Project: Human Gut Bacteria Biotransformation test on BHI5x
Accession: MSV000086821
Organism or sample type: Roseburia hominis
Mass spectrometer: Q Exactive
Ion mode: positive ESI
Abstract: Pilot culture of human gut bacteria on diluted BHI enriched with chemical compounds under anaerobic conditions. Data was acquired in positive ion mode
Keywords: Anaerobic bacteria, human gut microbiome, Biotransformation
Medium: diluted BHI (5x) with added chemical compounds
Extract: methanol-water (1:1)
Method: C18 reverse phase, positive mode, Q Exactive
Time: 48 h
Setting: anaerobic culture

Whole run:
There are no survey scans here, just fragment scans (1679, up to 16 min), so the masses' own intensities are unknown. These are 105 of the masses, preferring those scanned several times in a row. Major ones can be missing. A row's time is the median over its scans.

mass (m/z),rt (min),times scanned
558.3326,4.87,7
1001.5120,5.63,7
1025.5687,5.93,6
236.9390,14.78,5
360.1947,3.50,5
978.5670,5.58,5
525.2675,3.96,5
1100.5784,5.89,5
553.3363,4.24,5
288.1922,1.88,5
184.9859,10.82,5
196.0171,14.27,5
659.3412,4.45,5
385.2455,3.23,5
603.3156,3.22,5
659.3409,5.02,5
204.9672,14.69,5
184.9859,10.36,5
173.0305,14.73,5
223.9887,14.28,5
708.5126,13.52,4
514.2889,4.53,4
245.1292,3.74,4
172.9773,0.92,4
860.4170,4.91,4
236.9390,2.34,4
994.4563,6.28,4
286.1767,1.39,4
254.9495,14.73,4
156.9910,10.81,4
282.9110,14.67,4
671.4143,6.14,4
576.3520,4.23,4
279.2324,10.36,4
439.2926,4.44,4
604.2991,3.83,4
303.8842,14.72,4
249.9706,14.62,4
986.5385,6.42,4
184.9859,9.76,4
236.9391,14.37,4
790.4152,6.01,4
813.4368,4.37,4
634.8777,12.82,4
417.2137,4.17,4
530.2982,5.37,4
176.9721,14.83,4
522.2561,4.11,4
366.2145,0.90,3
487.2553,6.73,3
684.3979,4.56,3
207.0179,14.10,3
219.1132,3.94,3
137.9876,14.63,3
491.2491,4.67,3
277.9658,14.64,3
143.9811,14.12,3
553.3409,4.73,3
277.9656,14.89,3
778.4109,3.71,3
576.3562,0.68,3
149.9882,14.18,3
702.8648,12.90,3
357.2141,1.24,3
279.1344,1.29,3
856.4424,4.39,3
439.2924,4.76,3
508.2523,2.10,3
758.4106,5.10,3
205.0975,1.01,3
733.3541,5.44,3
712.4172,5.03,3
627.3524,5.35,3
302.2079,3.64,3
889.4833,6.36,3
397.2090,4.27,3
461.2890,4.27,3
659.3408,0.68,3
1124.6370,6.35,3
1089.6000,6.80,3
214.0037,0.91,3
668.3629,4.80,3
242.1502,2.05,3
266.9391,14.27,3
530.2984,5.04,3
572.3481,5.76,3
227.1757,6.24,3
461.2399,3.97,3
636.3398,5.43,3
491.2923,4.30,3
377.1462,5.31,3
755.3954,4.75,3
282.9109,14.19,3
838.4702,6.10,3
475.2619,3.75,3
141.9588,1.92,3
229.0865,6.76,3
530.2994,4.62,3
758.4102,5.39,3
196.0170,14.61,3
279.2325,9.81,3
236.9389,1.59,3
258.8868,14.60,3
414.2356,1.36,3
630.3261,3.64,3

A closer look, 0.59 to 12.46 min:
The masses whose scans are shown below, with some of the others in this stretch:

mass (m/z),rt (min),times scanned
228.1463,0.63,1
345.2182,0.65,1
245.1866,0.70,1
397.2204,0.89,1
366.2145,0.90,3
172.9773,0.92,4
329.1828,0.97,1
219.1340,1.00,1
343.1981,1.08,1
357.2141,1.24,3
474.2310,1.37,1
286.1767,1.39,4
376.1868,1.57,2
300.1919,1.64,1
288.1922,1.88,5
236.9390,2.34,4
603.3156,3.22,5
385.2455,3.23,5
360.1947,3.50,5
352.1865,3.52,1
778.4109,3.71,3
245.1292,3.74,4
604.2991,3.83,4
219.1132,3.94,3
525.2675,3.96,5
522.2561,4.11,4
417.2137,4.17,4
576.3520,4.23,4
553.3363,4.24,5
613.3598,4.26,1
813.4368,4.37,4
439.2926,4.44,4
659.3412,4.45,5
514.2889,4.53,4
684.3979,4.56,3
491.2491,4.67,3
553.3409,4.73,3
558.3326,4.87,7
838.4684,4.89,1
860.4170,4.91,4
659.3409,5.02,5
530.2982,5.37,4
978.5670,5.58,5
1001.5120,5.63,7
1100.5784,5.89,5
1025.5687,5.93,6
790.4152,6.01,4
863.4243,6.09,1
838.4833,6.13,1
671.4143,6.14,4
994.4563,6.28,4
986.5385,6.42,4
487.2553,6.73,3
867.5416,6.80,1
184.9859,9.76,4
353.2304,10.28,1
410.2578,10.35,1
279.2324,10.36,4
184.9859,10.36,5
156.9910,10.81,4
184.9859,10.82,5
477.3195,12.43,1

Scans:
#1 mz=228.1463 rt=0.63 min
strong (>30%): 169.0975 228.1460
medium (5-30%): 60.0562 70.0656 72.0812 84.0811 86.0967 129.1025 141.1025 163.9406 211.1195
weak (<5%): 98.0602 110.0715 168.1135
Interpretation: Likely formula C9H17N5O2 ([M+H]+, ion C9H18N5O2+). Confidence 0.93.
Peak assignments: 228.1460 precursor; 211.1195 C9H15N4O2+; 169.0975 C8H13N2O2+; 168.1135 C8H14N3O+; 141.1025 C7H13N2O+; 129.1025 C6H13N2O+; 110.0715 C5H8N3+; 86.0967 C5H12N+; 84.0811 C5H10N+; 72.0812 C4H10N+; 70.0656 C4H8N+
Candidates for C9H17N5O2 [M+H]+, with the chance of each: CC1NC(=O)C(CCCNC(=N)N)NC1=O (in silico) 13%; not listed 87%

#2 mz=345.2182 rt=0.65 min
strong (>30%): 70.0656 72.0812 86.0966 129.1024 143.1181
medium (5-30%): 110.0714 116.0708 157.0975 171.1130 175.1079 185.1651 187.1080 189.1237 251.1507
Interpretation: Formula only (level 4): C20H28N2O3, [M+H]+.
Peak assignments: 189.1237 C8H17N2O3+; 187.1080 C8H15N2O3+; 185.1651 C10H21N2O+; 175.1079 C7H15N2O3+; 171.1130 C8H15N2O2+; 157.0975 C7H13N2O2+; 143.1181 C7H15N2O+; 129.1024 C6H13N2O+; 116.0708 C5H10NO2+; 86.0966 C5H12N+; 72.0812 C4H10N+; 70.0656 C4H8N+

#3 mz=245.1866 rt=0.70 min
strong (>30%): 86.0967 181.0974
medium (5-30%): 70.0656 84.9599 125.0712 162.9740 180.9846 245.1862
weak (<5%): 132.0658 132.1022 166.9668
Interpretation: Best ion formula, uncertain: C12H25N2O3+. The call may need more than this one scan. Some main peaks are unassigned, so the spectrum may be mixed.

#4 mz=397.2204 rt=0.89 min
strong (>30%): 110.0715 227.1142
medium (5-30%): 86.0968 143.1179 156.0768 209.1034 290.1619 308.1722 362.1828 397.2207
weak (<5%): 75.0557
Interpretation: Likely formula C17H28N6O5 ([M+H]+, ion C17H29N6O5+). Confidence 1.00.
Peak assignments: 397.2207 precursor; 362.1828 C17H24N5O4+; 308.1722 C14H22N5O3+; 290.1619 C14H20N5O2+; 227.1142 C9H15N4O3+; 209.1034 C9H13N4O2+; 156.0768 C6H10N3O2+; 143.1179 C7H15N2O+; 110.0715 C5H8N3+; 86.0968 C5H12N+; 75.0557 C2H7N2O+
Candidates for C17H28N6O5 [M+H]+, with the chance of each: CC(C)CC(NC(=O)CN)C(=O)NC(Cc1cnc[nH]1)C(=O)NC(C)C(=O)O (in silico) 12%; CCC(C)C(NC(=O)CN)C(=O)NC(Cc1cnc[nH]1)C(=O)NC(C)C(=O)O (in silico) 10%; not listed 78%

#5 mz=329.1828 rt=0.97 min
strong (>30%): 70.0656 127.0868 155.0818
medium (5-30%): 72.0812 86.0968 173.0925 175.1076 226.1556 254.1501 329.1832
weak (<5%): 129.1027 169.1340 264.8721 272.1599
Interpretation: Likely formula C14H24N4O5 ([M+H]+, ion C14H25N4O5+). Confidence 1.00.
Peak assignments: 329.1832 precursor; 254.1501 C12H20N3O3+; 226.1556 C11H20N3O2+; 175.1076 C7H15N2O3+; 173.0925 C7H13N2O3+; 169.1340 C9H17N2O+; 155.0818 C7H11N2O2+; 129.1027 C6H13N2O+; 127.0868 C6H11N2O+; 86.0968 C5H12N+; 72.0812 C4H10N+; 70.0656 C4H8N+
Candidates for C14H24N4O5 [M+H]+, with the chance of each: CC(C)C(NC(=O)C1CCCN1C(=O)CN)C(=O)NCC(=O)O (in silico) 20%; not listed 80%

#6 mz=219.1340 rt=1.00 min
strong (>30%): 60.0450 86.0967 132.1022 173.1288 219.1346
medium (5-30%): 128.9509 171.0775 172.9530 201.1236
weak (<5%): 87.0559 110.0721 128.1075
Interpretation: [M+H]+, C9H18N2O4, C(CC(C)C)(NC(=O)C(N)CO)C(=O)O, Serylleucine [level 2] No standard was run, so an isomer is possible.
Peak assignments: 219.1346 precursor; 201.1236 C9H17N2O3+; 173.1288 C8H17N2O2+; 132.1022 C6H14NO2+; 128.1075 C7H14NO+; 87.0559 C3H7N2O+; 86.0967 C5H12N+; 60.0450 C2H6NO+

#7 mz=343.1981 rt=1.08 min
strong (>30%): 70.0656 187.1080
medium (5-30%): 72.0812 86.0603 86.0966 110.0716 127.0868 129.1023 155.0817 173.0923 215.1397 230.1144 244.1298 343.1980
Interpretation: Likely formula C15H26N4O5 ([M+H]+, ion C15H27N4O5+). Confidence 0.96.
Peak assignments: 343.1980 precursor; 244.1298 C10H18N3O4+; 230.1144 C9H16N3O4+; 215.1397 C10H19N2O3+; 187.1080 C8H15N2O3+; 173.0923 C7H13N2O3+; 155.0817 C7H11N2O2+; 129.1023 C6H13N2O+; 127.0868 C6H11N2O+; 110.0716 C5H8N3+; 86.0966 C5H12N+; 86.0603 C4H8NO+; 72.0812 C4H10N+; 70.0656 C4H8N+
Candidates for C15H26N4O5 [M+H]+, with the chance of each: CC(NC(=O)C1CCCN1C(=O)CNC(=O)C(N)C(C)C)C(=O)O (in silico) 23%; not listed 77%

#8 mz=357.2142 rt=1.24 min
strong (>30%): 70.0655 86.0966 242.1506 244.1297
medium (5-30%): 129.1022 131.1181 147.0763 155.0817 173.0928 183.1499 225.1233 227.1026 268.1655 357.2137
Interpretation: Likely formula C16H28N4O5 ([M+H]+, ion C16H29N4O5+). Confidence 1.00.
Peak assignments: 357.2137 precursor; 268.1655 C13H22N3O3+; 244.1297 C10H18N3O4+; 242.1506 C11H20N3O3+; 227.1026 C10H15N2O4+; 225.1233 C11H17N2O3+; 183.1499 C10H19N2O+; 173.0928 C7H13N2O3+; 155.0817 C7H11N2O2+; 147.0763 C5H11N2O3+; 131.1181 C6H15N2O+; 129.1022 C6H13N2O+; 86.0966 C5H12N+; 70.0655 C4H8N+
Candidates for C16H28N4O5 [M+H]+, with the chance of each: Ile-Gln-Pro, CCC(C)C(N)C(=O)NC(CCC(N)=O)C(=O)N1CCCC1C(=O)O 29%; Leu-Gln-Pro, CC(C)CC(N)C(=O)NC(CCC(N)=O)C(=O)N1CCCC1C(=O)O 6%; not listed 65%

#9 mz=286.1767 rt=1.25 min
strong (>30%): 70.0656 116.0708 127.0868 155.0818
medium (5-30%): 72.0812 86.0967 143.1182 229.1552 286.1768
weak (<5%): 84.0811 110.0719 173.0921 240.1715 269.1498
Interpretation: Likely formula C13H23N3O4 ([M+H]+, ion C13H24N3O4+). Confidence 0.98.
Peak assignments: 286.1768 precursor; 269.1498 C13H21N2O4+; 229.1552 C11H21N2O3+; 173.0921 C7H13N2O3+; 155.0818 C7H11N2O2+; 143.1182 C7H15N2O+; 127.0868 C6H11N2O+; 116.0708 C5H10NO2+; 86.0967 C5H12N+; 84.0811 C5H10N+; 72.0812 C4H10N+; 70.0656 C4H8N+
Candidates for C13H23N3O4 [M+H]+, with the chance of each: Gly-Pro-Ile, CCC(C)C(NC(=O)C1CCCN1C(=O)CN)C(=O)O 16%; Gly-Pro-Leu, CC(C)CC(NC(=O)C1CCCN1C(=O)CN)C(=O)O 10%; not listed 74%

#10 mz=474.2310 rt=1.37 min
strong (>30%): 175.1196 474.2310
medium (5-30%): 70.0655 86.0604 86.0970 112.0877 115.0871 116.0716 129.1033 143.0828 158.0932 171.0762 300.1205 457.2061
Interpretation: Likely formula C18H31N7O8 ([M+H]+, ion C18H32N7O8+). Confidence 0.91.
Peak assignments: 474.2310 precursor; 457.2061 C18H29N6O8+; 300.1205 C12H18N3O6+; 175.1196 C6H15N4O2+; 171.0762 C7H11N2O3+; 158.0932 C6H12N3O2+; 143.0828 C6H11N2O2+; 129.1033 C6H13N2O+; 116.0716 C5H10NO2+; 115.0871 C5H11N2O+; 112.0877 C5H10N3+; 86.0970 C5H12N+; 86.0604 C4H8NO+; 70.0655 C4H8N+

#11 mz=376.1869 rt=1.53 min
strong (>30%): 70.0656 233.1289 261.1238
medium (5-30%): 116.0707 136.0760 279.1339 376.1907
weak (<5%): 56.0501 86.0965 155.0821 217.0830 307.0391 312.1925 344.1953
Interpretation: Likely formula C19H25N3O5 ([M+H]+, ion C19H26N3O5+). Confidence 0.97.
Peak assignments: 376.1907 precursor; 279.1339 C14H19N2O4+; 261.1238 C14H17N2O3+; 233.1289 C13H17N2O2+; 136.0760 C8H10NO+; 116.0707 C5H10NO2+; 86.0965 C5H12N+; 70.0656 C4H8N+; 56.0501 C3H6N+
Candidates for C19H25N3O5 [M+H]+, with the chance of each: Pro-Tyr-Pro, O=C(NC(Cc1ccc(O)cc1)C(=O)N1CCCC1C(=O)O)C1CCCN1 46%; Tyr-Pro-Pro, NC(Cc1ccc(O)cc1)C(=O)N1CCCC1C(=O)N1CCCC1C(=O)O 6%; not listed 48%

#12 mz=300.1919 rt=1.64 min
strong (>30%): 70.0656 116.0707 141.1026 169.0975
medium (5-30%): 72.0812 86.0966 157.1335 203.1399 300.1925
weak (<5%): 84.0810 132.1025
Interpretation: Likely formula C14H25N3O4 ([M+H]+, ion C14H26N3O4+). Confidence 0.98.
Peak assignments: 300.1925 precursor; 203.1399 C9H19N2O3+; 169.0975 C8H13N2O2+; 157.1335 C8H17N2O+; 141.1026 C7H13N2O+; 132.1025 C6H14NO2+; 116.0707 C5H10NO2+; 86.0966 C5H12N+; 84.0810 C5H10N+; 72.0812 C4H10N+; 70.0656 C4H8N+
Candidates for C14H25N3O4 [M+H]+, with the chance of each: Ala-Ile-Pro, CCC(C)C(NC(=O)C(C)N)C(=O)N1CCCC1C(=O)O 21%; Ala-Leu-Pro, CC(C)CC(NC(=O)C(C)N)C(=O)N1CCCC1C(=O)O 7%; not listed 72%

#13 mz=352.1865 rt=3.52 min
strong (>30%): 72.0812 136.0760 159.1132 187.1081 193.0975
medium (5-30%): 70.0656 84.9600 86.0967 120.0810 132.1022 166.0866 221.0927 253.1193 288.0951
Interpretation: Likely formula C17H25N3O5 ([M+H]+, ion C17H26N3O5+). Confidence 0.99.
Peak assignments: 253.1193 C12H17N2O4+; 221.0927 C11H13N2O3+; 193.0975 C10H13N2O2+; 187.1081 C8H15N2O3+; 166.0866 C9H12NO2+; 159.1132 C7H15N2O2+; 136.0760 C8H10NO+; 132.1022 C6H14NO2+; 120.0810 C8H10N+; 86.0967 C5H12N+; 72.0812 C4H10N+; 70.0656 C4H8N+
Candidates for C17H25N3O5 [M+H]+, with the chance of each: Gly-Tyr-Ile, CCC(C)C(NC(=O)C(Cc1ccc(O)cc1)NC(=O)CN)C(=O)O 12%; Gly-Tyr-Leu, CC(C)CC(NC(=O)C(Cc1ccc(O)cc1)NC(=O)CN)C(=O)O 10%; not listed 78%

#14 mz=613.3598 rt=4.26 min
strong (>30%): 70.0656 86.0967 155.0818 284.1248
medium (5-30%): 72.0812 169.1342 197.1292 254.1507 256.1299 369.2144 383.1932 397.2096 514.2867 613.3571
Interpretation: Low-mass fragments fit 169.1342 C9H17N2O+, 155.0818 C7H11N2O2+, 86.0967 C5H12N+, 72.0812 C4H10N+, 70.0656 C4H8N+.

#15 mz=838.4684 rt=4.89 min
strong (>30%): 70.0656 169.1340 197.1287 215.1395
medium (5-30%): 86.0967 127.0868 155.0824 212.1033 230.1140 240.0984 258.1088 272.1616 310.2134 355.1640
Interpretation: Likely formula C38H60N8O12 ([M+NH4]+, ion C38H64N9O12+). Confidence 0.90.
Peak assignments: 355.1640 C16H19N8O2+; 310.2134 C16H28N3O3+; 258.1088 C10H16N3O5+; 240.0984 C10H14N3O4+; 230.1140 C9H16N3O4+; 215.1395 C10H19N2O3+; 212.1033 C9H14N3O3+; 197.1287 C10H17N2O2+; 169.1340 C9H17N2O+; 155.0824 C7H11N2O2+; 127.0868 C6H11N2O+; 86.0967 C5H12N+; 70.0656 C4H8N+
Candidates for C38H60N8O12 [M+NH4]+, with the chance of each: CC(C)CC(NC(=O)C(NC(=O)C1CCCN1C(=O)C(CCC(=O)O)NC(=O)C1CCC(=O)N1)C(C)C)C(=O)NCC(=O)N1CCCC1C(=O)NC(C(=O)O)C(C)C (in silico) 21%; not listed 79%

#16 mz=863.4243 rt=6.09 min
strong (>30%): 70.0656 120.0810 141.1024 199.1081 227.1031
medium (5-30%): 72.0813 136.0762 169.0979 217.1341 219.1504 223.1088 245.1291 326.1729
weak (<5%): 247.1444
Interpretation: Low-mass fragments fit 169.0979 C8H13N2O2+, 141.1024 C7H13N2O+, 136.0762 C8H10NO+, 120.0810 C8H10N+, 72.0813 C4H10N+, 70.0656 C4H8N+.

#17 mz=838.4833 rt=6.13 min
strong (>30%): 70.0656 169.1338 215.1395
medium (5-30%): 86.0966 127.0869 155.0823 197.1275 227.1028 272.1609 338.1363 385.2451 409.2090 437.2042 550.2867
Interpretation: Low-mass fragments fit 169.1338 C9H17N2O+, 155.0823 C7H11N2O2+, 127.0869 C6H11N2O+, 86.0966 C5H12N+, 70.0656 C4H8N+.

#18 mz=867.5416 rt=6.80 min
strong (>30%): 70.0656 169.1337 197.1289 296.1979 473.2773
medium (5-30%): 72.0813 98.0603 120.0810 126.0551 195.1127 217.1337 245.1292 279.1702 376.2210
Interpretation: Low-mass fragments fit 169.1337 C9H17N2O+, 126.0551 C6H8NO2+, 120.0810 C8H10N+, 98.0603 C5H8NO+, 72.0813 C4H10N+, 70.0656 C4H8N+.

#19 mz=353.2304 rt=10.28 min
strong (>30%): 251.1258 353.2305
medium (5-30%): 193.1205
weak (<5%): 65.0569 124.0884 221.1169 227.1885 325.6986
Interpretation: Likely formula C18H34O5 ([M+Na]+, ion C18H34NaO5+). This ion alone may not settle the call. Confidence 0.73.
Peak assignments: 353.2305 precursor; 251.1258 C12H20NaO4+; 193.1205 C10H18NaO2+

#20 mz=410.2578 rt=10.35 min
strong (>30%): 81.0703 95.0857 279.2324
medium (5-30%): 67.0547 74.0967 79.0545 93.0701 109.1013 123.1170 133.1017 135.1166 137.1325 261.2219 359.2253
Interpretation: Tentative formulas, best first: C19H40NO6S+ 0.83. Assuming C19H40NO6S+: fragments: 279.2324 C18H31O2+, 261.2219 C18H29O+, 137.1325 C10H17+, 135.1166 C10H15+, 133.1017 C10H13+, 123.1170 C9H15+, 109.1013 C8H13+, 95.0857 C7H11+, 93.0701 C7H9+, 81.0703 C6H9+, 79.0545 C6H7+, 74.0967 C4H12N+, 67.0547 C5H7+.

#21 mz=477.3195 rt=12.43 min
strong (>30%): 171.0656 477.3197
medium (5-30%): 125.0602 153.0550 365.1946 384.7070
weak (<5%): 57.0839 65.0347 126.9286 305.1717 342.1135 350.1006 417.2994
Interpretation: Likely formula C26H46O6 ([M+Na]+, ion C26H46NaO6+). Confidence 0.86.
Peak assignments: 477.3197 precursor; 417.2994 C24H42NaO4+; 365.1946 C18H30NaO6+; 171.0656 C8H11O4+; 153.0550 C8H9O3+; 125.0602 C7H9O2+
Candidates for C26H46O6 [M+Na]+, with the chance of each: CCCCC(CC)COC(=O)C1CCC(OC(C)=O)CC1C(=O)OCC(CC)CCCC (in silico) 6%; CCCCC(CC)COC(=O)C1CC(OC(C)=O)CC(C(=O)OCC(CC)CCCC)C1 (in silico) 4%; not listed 90%

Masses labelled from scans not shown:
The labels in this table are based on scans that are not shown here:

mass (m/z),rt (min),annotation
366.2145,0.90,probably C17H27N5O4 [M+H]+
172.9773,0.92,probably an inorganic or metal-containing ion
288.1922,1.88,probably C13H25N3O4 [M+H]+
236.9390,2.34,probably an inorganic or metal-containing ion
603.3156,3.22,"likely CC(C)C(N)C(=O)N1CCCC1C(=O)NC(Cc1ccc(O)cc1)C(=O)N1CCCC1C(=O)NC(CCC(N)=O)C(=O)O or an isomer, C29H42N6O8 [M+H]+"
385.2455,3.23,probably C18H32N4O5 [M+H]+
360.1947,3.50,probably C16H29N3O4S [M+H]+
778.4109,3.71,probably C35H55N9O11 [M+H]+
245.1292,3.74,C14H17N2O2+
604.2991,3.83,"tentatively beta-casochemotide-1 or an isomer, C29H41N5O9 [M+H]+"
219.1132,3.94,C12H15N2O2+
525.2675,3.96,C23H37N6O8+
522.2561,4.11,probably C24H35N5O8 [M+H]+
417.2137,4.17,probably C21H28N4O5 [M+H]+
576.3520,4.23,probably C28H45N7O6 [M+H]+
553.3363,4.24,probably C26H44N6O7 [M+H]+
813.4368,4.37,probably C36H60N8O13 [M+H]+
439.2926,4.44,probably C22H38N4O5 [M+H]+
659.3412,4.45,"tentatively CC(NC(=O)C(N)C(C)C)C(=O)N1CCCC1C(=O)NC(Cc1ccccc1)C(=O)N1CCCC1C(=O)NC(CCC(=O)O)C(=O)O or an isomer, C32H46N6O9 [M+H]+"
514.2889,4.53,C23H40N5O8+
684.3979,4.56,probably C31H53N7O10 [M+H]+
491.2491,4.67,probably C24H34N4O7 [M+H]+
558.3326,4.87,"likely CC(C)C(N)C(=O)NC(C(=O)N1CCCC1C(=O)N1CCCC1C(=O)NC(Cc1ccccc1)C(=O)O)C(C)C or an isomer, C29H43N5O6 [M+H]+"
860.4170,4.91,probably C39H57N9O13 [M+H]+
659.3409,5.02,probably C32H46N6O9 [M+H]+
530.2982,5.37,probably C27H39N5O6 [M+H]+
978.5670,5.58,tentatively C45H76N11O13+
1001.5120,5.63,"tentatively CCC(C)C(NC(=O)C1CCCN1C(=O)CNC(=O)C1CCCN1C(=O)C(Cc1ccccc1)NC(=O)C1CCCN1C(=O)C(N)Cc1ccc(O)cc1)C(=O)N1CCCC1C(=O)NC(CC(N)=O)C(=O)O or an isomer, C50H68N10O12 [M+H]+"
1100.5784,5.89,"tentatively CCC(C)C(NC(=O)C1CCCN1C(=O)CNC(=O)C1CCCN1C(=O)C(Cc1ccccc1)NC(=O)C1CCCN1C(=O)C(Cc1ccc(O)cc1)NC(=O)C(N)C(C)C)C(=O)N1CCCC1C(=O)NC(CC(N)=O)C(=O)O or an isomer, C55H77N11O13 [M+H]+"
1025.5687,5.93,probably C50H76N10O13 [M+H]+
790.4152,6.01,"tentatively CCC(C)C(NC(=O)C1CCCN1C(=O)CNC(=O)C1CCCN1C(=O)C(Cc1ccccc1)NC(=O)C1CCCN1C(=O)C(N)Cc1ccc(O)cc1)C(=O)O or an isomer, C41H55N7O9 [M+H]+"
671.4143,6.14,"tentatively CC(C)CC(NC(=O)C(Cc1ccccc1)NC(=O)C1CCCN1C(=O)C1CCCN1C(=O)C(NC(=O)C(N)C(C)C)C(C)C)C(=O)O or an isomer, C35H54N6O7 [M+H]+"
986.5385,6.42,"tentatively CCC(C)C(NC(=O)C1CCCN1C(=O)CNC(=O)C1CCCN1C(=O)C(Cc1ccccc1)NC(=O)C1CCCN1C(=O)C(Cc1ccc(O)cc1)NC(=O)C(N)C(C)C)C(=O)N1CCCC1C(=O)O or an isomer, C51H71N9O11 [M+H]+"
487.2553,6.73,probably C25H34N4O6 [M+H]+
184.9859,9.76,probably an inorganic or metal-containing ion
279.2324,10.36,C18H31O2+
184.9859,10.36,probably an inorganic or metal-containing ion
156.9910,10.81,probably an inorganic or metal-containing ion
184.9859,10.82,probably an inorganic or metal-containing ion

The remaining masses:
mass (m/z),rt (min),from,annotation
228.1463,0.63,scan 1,probably C9H17N5O2 [M+H]+
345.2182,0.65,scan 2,probably C20H28N2O3 [M+H]+
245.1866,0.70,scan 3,tentatively C12H25N2O3+ (the spectrum may be mixed)
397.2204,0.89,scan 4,probably C17H28N6O5 [M+H]+
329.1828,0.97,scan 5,probably C14H24N4O5 [M+H]+
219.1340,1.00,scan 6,"putatively Serylleucine or an isomer, C9H18N2O4 [M+H]+"
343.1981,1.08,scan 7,probably C15H26N4O5 [M+H]+
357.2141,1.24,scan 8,probably C16H28N4O5 [M+H]+
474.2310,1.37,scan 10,probably C18H31N7O8 [M+H]+
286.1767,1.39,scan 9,probably C13H23N3O4 [M+H]+
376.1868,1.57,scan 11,probably C19H25N3O5 [M+H]+
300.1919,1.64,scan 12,probably C14H25N3O4 [M+H]+
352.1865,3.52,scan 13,probably C17H25N3O5 [M+H]+
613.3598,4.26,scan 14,unassigned
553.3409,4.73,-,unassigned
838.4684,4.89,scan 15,probably C38H60N8O12 [M+NH4]+
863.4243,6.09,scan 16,unassigned
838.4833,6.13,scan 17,unassigned
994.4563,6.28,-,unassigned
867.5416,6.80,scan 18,unassigned
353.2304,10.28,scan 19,probably C18H34O5 [M+Na]+
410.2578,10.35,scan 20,unassigned
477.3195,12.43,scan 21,probably C26H46O6 [M+Na]+